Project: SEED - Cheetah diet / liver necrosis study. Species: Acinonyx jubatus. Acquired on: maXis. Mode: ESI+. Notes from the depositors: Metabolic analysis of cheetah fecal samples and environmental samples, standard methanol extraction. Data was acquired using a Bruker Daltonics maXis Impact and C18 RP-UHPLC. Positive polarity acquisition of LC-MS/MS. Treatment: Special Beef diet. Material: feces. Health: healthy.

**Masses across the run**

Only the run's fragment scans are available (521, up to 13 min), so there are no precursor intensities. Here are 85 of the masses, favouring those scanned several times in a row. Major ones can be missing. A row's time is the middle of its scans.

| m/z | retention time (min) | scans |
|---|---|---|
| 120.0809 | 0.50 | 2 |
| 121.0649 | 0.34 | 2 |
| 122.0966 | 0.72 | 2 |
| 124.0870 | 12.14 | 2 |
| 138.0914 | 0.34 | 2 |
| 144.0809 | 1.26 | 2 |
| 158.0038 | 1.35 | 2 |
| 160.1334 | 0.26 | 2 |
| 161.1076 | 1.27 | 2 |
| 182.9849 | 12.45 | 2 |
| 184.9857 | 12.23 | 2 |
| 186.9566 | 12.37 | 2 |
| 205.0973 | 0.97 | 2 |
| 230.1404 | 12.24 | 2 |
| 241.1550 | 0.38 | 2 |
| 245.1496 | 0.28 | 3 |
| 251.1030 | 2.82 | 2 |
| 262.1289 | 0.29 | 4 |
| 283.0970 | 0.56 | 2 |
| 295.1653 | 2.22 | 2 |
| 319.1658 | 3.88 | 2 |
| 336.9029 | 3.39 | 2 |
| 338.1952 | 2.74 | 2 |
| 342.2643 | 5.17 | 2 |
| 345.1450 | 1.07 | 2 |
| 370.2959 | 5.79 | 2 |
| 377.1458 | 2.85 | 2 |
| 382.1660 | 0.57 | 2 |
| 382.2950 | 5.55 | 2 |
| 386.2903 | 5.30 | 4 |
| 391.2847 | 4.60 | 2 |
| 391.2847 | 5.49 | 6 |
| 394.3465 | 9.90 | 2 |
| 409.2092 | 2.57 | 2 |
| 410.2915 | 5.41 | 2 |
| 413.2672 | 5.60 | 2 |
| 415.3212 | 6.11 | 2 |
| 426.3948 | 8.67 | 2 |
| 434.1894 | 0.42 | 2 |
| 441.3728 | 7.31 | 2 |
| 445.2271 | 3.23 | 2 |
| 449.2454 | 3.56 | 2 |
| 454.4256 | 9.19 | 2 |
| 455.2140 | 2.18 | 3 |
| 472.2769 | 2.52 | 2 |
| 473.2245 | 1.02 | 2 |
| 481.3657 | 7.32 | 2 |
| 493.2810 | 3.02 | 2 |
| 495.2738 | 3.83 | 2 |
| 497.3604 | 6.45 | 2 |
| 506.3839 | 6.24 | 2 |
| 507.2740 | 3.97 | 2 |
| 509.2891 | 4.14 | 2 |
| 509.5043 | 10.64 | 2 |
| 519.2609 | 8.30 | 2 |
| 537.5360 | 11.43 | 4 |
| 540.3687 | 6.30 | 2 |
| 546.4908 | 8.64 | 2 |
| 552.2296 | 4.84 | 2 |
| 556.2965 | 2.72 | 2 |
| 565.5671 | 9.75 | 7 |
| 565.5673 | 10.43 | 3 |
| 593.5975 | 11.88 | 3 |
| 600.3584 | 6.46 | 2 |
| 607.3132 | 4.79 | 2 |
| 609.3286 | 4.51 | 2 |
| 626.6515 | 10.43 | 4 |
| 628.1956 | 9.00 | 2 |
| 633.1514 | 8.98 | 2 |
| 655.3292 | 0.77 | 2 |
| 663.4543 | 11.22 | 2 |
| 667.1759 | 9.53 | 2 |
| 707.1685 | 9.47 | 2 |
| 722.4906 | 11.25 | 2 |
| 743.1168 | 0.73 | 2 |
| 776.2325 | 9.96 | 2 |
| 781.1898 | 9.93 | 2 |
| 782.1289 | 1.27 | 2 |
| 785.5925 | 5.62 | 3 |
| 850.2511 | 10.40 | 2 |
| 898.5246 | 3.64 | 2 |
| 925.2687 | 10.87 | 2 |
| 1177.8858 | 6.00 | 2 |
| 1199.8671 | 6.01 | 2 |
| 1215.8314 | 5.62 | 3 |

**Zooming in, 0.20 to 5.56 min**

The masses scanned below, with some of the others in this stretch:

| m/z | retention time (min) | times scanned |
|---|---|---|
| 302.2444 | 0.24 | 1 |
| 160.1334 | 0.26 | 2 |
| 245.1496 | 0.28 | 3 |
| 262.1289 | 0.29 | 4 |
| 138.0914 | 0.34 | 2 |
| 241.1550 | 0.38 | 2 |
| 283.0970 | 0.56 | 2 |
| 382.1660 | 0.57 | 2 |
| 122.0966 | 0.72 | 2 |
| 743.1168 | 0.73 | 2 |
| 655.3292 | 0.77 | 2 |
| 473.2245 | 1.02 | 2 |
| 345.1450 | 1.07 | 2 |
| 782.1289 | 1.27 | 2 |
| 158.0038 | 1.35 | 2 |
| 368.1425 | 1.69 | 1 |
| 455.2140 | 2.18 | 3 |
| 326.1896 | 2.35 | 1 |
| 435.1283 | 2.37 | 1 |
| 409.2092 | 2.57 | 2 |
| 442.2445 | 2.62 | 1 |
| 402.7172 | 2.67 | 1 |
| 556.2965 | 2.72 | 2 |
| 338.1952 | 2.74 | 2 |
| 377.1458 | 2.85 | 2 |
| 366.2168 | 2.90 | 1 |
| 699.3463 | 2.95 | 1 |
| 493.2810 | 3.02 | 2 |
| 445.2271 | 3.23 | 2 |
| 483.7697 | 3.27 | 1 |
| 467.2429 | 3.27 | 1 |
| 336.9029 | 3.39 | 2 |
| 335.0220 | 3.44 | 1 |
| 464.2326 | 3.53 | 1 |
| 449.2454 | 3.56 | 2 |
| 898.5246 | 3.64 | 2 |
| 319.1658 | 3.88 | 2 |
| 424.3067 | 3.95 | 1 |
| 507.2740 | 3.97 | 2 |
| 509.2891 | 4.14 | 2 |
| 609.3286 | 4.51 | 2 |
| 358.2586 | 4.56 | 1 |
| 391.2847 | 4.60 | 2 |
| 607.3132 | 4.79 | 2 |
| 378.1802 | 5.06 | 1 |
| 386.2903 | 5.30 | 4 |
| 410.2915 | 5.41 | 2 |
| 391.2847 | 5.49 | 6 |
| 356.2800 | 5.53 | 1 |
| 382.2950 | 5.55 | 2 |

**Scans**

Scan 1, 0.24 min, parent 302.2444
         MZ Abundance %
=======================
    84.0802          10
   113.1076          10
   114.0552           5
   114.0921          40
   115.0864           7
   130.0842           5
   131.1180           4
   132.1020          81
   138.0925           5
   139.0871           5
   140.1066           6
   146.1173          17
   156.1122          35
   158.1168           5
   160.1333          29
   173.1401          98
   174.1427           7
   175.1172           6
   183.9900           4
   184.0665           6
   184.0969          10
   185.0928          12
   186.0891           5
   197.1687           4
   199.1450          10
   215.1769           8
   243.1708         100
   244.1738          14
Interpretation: Tentative composition C15H32N3O3+. This scan alone may not settle the call.
Peak formulas, by exact mass:
- 243.1708 = C12H23N2O3+ loss of C3H9N
- 199.1450 = C10H19N2O2+
- 160.1333 = C8H18NO2+
- 146.1173 = C7H16NO2+
- 140.1066 = C8H14NO+
- 139.0871 = C7H11N2O+
- 138.0925 = C8H12NO+
- 132.1020 = C6H14NO2+
- 131.1180 = C6H15N2O+
- 115.0864 = C5H11N2O+
- 114.0921 = C6H12NO+
- 114.0552 = C5H8NO2+
- 113.1076 = C6H13N2+
- 84.0802 = C5H10N+

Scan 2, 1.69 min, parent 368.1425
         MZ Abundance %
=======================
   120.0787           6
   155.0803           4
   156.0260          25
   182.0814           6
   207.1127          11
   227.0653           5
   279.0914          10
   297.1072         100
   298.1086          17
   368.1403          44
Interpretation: The ion is C14H23N3NaO7+. Another ion of the same compound would help confirm this.

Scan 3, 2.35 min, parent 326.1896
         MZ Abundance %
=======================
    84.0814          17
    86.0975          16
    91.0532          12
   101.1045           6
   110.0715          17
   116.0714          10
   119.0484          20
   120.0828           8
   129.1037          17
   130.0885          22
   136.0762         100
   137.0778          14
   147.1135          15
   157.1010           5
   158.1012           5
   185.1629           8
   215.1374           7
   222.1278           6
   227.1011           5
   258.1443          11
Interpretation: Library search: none. Ranked ion formulas (unconfirmed): C16H28N3O2S+, score 0.19. By mass alone: 157.1010 C12H13+, 147.1135 C6H15N2O2+, 136.0762 C8H10NO+, 110.0715 C5H8N3+, 84.0814 C5H10N+. Often a marker: 136.0762 (tyrosine immonium), 110.0715 (histidine immonium), 84.0814 (lysine or pipecolate immonium); isomers are possible.

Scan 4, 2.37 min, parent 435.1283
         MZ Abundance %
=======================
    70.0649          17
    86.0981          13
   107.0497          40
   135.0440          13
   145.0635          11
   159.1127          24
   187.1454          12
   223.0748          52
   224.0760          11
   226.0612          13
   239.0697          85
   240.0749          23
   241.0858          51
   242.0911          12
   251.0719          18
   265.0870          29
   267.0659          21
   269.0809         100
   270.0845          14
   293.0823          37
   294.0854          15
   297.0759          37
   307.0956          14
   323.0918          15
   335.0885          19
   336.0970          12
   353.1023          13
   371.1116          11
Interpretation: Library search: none. No formula scored well. Losses from the precursor: CH2O2 + H2O to 371.1116. By mass alone: 159.1127 C7H15N2O2+, 107.0497 C7H7O+, 70.0649 C4H8N+. Often a marker: 70.0649 (proline immonium); isomers are possible.

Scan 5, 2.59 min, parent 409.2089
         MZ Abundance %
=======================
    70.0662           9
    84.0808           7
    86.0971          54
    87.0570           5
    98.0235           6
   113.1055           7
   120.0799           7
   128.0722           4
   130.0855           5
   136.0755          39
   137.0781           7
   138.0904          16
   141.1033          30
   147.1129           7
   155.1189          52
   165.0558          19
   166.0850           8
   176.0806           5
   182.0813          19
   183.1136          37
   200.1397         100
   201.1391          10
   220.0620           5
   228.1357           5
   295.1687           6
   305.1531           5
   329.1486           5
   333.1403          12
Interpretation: Tentatively Asn-Leu-Tyr, CC(C)CC(NC(=O)C(N)CC(N)=O)C(=O)NC(Cc1ccc(O)cc1)C(=O)O or a related isomer (C19H28N4O6, [M+H]+).
Peak formulas, by exact mass:
- 201.1391 = C13H17N2+
- 200.1397 = C9H18N3O2+
- 183.1136 = C9H15N2O2+
- 182.0813 = C9H12NO3+
- 165.0558 = C9H9O3+
- 155.1189 = C8H15N2O+
- 147.1129 = C6H15N2O2+
- 141.1033 = C7H13N2O+
- 138.0904 = C6H10N4+•
- 136.0755 = C8H10NO+
- 98.0235 = C4H4NO2+
- 86.0971 = C5H12N+
- 84.0808 = C5H10N+
- 70.0662 = C4H8N+
Chance of each structure for C19H28N4O6 [M+H]+:
- Asn-Leu-Tyr, CC(C)CC(NC(=O)C(N)CC(N)=O)C(=O)NC(Cc1ccc(O)cc1)C(=O)O 42%
- Asn-Ile-Tyr, CCC(C)C(NC(=O)C(N)CC(N)=O)C(=O)NC(Cc1ccc(O)cc1)C(=O)O 10%
- none of these 48%

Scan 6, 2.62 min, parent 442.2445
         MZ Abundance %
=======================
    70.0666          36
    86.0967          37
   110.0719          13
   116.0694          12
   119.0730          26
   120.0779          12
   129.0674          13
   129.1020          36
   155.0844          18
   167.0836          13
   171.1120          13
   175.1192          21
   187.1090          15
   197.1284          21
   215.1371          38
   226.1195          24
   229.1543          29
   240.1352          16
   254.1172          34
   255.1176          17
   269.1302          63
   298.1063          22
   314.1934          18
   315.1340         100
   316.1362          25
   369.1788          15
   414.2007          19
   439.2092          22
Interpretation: Tentative composition C22H36NO8+. This spectrum alone may not be enough to confirm it.

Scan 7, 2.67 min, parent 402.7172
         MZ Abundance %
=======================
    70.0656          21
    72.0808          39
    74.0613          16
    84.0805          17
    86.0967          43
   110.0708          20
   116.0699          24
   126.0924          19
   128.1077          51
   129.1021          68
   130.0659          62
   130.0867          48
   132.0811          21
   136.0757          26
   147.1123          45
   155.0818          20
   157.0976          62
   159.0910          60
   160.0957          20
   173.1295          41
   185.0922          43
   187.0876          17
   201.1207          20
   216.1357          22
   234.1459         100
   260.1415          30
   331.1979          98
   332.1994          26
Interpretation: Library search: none. No formula scored well. By mass alone: 157.0976 C7H13N2O2+, 155.0818 C7H11N2O2+, 136.0757 C8H10NO+, 132.0811 C9H10N+, 130.0867 C6H12NO2+, 129.1021 C6H13N2O+, 128.1077 C7H14NO+, 86.0967 C5H12N+, 84.0805 C5H10N+, 72.0808 C4H10N+, 70.0656 C4H8N+. Often a marker: 136.0757 (tyrosine immonium), 86.0967 (leucine or isoleucine immonium), 84.0805 (lysine or pipecolate immonium); isomers are possible.

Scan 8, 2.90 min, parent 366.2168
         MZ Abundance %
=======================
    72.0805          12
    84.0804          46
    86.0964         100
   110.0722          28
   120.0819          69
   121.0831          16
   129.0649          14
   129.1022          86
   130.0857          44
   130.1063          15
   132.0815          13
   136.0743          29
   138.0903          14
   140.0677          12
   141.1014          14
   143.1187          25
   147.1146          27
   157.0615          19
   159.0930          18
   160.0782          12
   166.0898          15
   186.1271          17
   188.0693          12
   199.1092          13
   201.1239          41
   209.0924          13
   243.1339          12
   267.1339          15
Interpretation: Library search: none. No formula scored well. By mass alone: 157.0615 C6H9N2O3+, 132.0815 C9H10N+, 129.1022 C6H13N2O+, 86.0964 C5H12N+, 84.0804 C5H10N+, 72.0805 C4H10N+. Often a marker: 86.0964 (leucine or isoleucine immonium), 84.0804 (lysine or pipecolate immonium); isomers are possible.

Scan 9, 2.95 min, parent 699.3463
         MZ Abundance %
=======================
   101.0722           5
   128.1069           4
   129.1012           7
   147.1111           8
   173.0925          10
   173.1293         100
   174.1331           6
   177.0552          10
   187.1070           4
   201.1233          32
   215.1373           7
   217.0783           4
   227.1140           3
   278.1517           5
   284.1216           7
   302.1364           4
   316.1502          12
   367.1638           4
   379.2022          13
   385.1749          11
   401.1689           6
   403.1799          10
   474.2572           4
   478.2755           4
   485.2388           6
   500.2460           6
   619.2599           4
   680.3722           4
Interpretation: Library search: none. No formula scored well. By mass alone: 173.1293 C8H17N2O2+, 173.0925 C7H13N2O3+.

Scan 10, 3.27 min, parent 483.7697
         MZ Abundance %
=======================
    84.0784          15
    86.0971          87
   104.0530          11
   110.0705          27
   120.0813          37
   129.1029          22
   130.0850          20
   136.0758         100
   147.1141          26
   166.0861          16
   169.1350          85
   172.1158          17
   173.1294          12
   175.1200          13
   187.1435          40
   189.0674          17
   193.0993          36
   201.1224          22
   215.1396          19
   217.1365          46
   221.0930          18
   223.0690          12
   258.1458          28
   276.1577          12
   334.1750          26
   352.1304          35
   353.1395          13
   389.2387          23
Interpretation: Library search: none. No formula scored well. By mass alone: 136.0758 C8H10NO+, 129.1029 C6H13N2O+, 120.0813 C8H10N+, 86.0971 C5H12N+. Often a marker: 136.0758 (tyrosine immonium), 120.0813 (phenylalanine immonium), 86.0971 (leucine or isoleucine immonium); isomers are possible.

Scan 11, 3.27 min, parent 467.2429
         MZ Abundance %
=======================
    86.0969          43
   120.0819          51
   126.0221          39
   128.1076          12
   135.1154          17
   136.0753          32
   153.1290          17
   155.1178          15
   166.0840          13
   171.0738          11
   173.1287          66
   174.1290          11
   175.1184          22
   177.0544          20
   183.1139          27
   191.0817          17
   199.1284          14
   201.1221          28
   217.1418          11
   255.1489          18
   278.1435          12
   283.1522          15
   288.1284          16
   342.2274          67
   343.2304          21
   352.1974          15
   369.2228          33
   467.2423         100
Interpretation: Likely formula C20H38N2O8S ([M+H]+, ion C20H39N2O8S+). This scan alone may not settle the call.
Peak formulas, by exact mass:
- 467.2423 = precursor
- 369.2228 = C15H33N2O8+ loss of C5H6S
- 352.1974 = C15H30NO8+
- 342.2274 = C18H32NO5+
- 255.1489 = C16H19N2O+
- 191.0817 = C10H11N2O2+
- 183.1139 = C9H15N2O2+
- 177.0544 = C10H9O3+
- 174.1290 = C12H16N+
- 173.1287 = C8H17N2O2+
- 155.1178 = C8H15N2O+
- 136.0753 = C8H10NO+
- 128.1076 = C7H14NO+
- 126.0221 = C2H8NO3S+
- 86.0969 = C5H12N+
Chance of each structure for C20H38N2O8S [M+H]+:
- C[N+](C)(C)CC(CC(=O)[O-])OC(=O)CCCCCCCCCC(=O)NCCS(=O)(=O)O (in silico) 19%
- none of these 81%

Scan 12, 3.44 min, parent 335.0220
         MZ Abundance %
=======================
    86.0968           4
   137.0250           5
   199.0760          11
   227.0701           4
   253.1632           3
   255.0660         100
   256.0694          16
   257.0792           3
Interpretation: Likely formula C15H10O7S ([M+H]+, ion C15H11O7S+). This scan alone may not settle the call.
Peak formulas, by exact mass:
- 255.0660 = C15H11O4+ loss of SO3
- 227.0701 = C14H11O3+
- 199.0760 = C13H11O2+
Chance of each structure for C15H10O7S [M+H]+:
- Daidzein 4'-sulfate, O=c1c(-c2ccc(OS(=O)(=O)O)cc2)coc2cc(O)ccc12 17%
- [3-(4-hydroxyphenyl)-4-oxochromen-7-yl] hydrogen sulfate, O=c1c(-c2ccc(O)cc2)coc2cc(OS(=O)(=O)O)ccc12 6%
- none of these 77%

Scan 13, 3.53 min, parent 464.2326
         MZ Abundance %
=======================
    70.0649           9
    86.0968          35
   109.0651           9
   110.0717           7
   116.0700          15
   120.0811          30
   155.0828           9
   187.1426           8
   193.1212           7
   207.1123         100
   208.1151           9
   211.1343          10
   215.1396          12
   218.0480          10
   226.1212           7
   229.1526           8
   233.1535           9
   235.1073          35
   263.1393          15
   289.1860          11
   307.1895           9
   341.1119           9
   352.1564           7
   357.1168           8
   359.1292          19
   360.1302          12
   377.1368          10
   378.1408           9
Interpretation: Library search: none. No formula scored well. By mass alone: 120.0811 C8H10N+, 110.0717 C5H8N3+, 109.0651 C7H9O+, 86.0968 C5H12N+, 70.0649 C4H8N+. Often a marker: 120.0811 (phenylalanine immonium), 86.0968 (leucine or isoleucine immonium); isomers are possible.

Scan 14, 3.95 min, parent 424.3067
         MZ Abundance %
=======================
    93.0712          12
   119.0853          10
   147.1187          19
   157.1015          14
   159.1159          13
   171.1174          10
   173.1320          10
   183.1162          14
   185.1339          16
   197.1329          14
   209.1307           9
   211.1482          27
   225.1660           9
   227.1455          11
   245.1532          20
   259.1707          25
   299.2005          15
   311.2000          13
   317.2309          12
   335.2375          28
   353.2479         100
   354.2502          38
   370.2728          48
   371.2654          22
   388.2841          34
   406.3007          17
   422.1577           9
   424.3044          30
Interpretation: Tentatively CC(CCC(=O)O)C1CCC2C3C(O)CC4CC(O)C(N)CC4(C)C3CC(O)C12C or a related isomer (C24H41NO5, [M+H]+).
Peak formulas, by exact mass:
- 424.3044 = precursor
- 388.2841 = C24H38NO3+ loss of 2 H2O
- 353.2479 = C24H33O2+
- 335.2375 = C24H31O+
- 311.2000 = C21H27O2+
- 211.1482 = C16H19+
- 197.1329 = C15H17+
- 183.1162 = C14H15+
- 173.1320 = C13H17+
- 171.1174 = C13H15+
- 157.1015 = C12H13+
- 119.0853 = C9H11+

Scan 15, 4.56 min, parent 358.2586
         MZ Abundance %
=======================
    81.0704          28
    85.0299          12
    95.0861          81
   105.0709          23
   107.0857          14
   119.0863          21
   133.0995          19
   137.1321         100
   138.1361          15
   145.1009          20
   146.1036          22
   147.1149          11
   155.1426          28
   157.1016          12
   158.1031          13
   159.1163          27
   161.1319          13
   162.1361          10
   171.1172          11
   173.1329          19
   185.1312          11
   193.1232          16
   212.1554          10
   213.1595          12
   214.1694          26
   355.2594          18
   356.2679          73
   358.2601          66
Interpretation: Tentative composition C19H36NO5+.
Peak formulas, by exact mass:
- 358.2601 = precursor
- 212.1554 = C16H20+•
- 193.1232 = C12H17O2+
- 173.1329 = C13H17+
- 171.1172 = C13H15+
- 161.1319 = C12H17+
- 159.1163 = C12H15+
- 157.1016 = C12H13+
- 155.1426 = C10H19O+
- 145.1009 = C11H13+
- 137.1321 = C10H17+
- 119.0863 = C9H11+
- 107.0857 = C8H11+
- 105.0709 = C8H9+
- 95.0861 = C7H11+
- 81.0704 = C6H9+
Chance of each structure for C19H32O5 [M+NH4]+:
- 3alpha-hydroxy-3,5-dihydromonacolin L acid, CC1CCC2C(=CC(O)C(C)C2CCC(O)CC(O)CC(=O)O)C1 11%
- none of these 89%

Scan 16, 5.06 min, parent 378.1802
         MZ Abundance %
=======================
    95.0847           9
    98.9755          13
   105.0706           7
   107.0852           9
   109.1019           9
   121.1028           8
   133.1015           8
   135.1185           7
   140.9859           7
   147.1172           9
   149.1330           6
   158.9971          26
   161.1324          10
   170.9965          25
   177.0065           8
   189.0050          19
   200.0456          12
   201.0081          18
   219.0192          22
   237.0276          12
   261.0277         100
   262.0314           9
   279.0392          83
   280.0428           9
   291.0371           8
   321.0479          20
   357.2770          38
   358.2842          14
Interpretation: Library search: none. No formula scored well. By mass alone: 161.1324 C12H17+, 149.1330 C11H17+, 147.1172 C11H15+, 133.1015 C10H13+, 107.0852 C8H11+.

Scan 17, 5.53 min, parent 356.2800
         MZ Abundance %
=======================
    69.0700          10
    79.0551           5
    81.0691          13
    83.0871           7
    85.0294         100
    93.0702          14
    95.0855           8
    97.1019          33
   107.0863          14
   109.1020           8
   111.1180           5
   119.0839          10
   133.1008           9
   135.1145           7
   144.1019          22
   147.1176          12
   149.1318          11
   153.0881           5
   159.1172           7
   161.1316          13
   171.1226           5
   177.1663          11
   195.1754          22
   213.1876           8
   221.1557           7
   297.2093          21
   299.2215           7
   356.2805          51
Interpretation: The ion is C20H38NO4+.
Peak formulas, by exact mass:
- 356.2805 = precursor
- 299.2215 = C17H31O4+ loss of C3H7N
- 195.1754 = C13H23O+
- 159.1172 = C12H15+
- 149.1318 = C11H17+
- 147.1176 = C11H15+
- 144.1019 = C7H14NO2+
- 133.1008 = C10H13+
- 109.1020 = C8H13+
- 107.0863 = C8H11+
- 97.1019 = C7H13+
- 95.0855 = C7H11+
- 93.0702 = C7H9+
- 85.0294 = C4H5O2+
- 81.0691 = C6H9+
- 79.0551 = C6H7+
- 69.0700 = C5H9+

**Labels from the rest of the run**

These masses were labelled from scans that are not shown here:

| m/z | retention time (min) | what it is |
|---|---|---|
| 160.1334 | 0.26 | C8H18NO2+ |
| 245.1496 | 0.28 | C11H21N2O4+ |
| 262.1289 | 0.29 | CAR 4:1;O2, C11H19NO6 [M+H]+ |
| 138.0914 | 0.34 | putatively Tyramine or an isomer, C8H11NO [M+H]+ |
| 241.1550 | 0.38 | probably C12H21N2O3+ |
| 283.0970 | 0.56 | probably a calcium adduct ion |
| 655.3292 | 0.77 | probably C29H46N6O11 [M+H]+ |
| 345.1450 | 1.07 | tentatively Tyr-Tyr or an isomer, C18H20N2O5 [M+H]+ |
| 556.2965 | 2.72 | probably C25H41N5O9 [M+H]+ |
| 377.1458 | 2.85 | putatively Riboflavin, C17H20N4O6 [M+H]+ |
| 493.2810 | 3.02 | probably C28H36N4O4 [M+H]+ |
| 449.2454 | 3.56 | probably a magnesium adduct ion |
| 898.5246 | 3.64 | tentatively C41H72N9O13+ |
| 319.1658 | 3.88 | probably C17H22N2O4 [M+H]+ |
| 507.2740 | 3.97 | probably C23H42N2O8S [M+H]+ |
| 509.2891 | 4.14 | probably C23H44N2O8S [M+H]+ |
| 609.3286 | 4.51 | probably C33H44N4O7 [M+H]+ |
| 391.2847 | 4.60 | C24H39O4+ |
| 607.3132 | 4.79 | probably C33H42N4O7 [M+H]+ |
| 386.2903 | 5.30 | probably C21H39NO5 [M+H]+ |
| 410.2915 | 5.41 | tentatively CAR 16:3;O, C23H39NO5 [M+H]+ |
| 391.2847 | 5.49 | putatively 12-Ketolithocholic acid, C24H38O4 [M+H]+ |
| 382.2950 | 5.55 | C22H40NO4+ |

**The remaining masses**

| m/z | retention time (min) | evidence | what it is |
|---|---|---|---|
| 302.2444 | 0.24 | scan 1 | tentatively C15H32N3O3+ |
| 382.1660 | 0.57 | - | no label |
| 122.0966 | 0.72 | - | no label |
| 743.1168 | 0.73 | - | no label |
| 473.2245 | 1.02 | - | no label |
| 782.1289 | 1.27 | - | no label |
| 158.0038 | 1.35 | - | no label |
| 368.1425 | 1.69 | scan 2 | probably C14H23N3NaO7+ |
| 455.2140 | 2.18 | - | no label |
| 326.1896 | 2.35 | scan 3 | no label |
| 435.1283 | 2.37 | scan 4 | no label |
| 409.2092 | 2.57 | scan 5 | tentatively Asn-Leu-Tyr or an isomer, C19H28N4O6 [M+H]+ |
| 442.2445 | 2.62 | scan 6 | tentatively C22H36NO8+ |
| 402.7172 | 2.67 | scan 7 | no label |
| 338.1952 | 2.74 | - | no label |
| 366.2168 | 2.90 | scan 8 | no label |
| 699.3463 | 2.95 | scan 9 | no label |
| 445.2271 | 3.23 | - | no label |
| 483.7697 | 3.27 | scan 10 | no label |
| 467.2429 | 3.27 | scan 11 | probably C20H38N2O8S [M+H]+ |
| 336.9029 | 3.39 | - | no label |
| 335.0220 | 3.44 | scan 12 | probably C15H10O7S [M+H]+ |
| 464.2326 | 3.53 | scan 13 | no label |
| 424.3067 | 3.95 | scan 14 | tentatively CC(CCC(=O)O)C1CCC2C3C(O)CC4CC(O)C(N)CC4(C)C3CC(O)C12C or an isomer, C24H41NO5 [M+H]+ |
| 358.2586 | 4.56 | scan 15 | tentatively C19H36NO5+ |
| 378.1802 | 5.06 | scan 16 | no label |
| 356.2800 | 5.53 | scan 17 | C20H38NO4+ |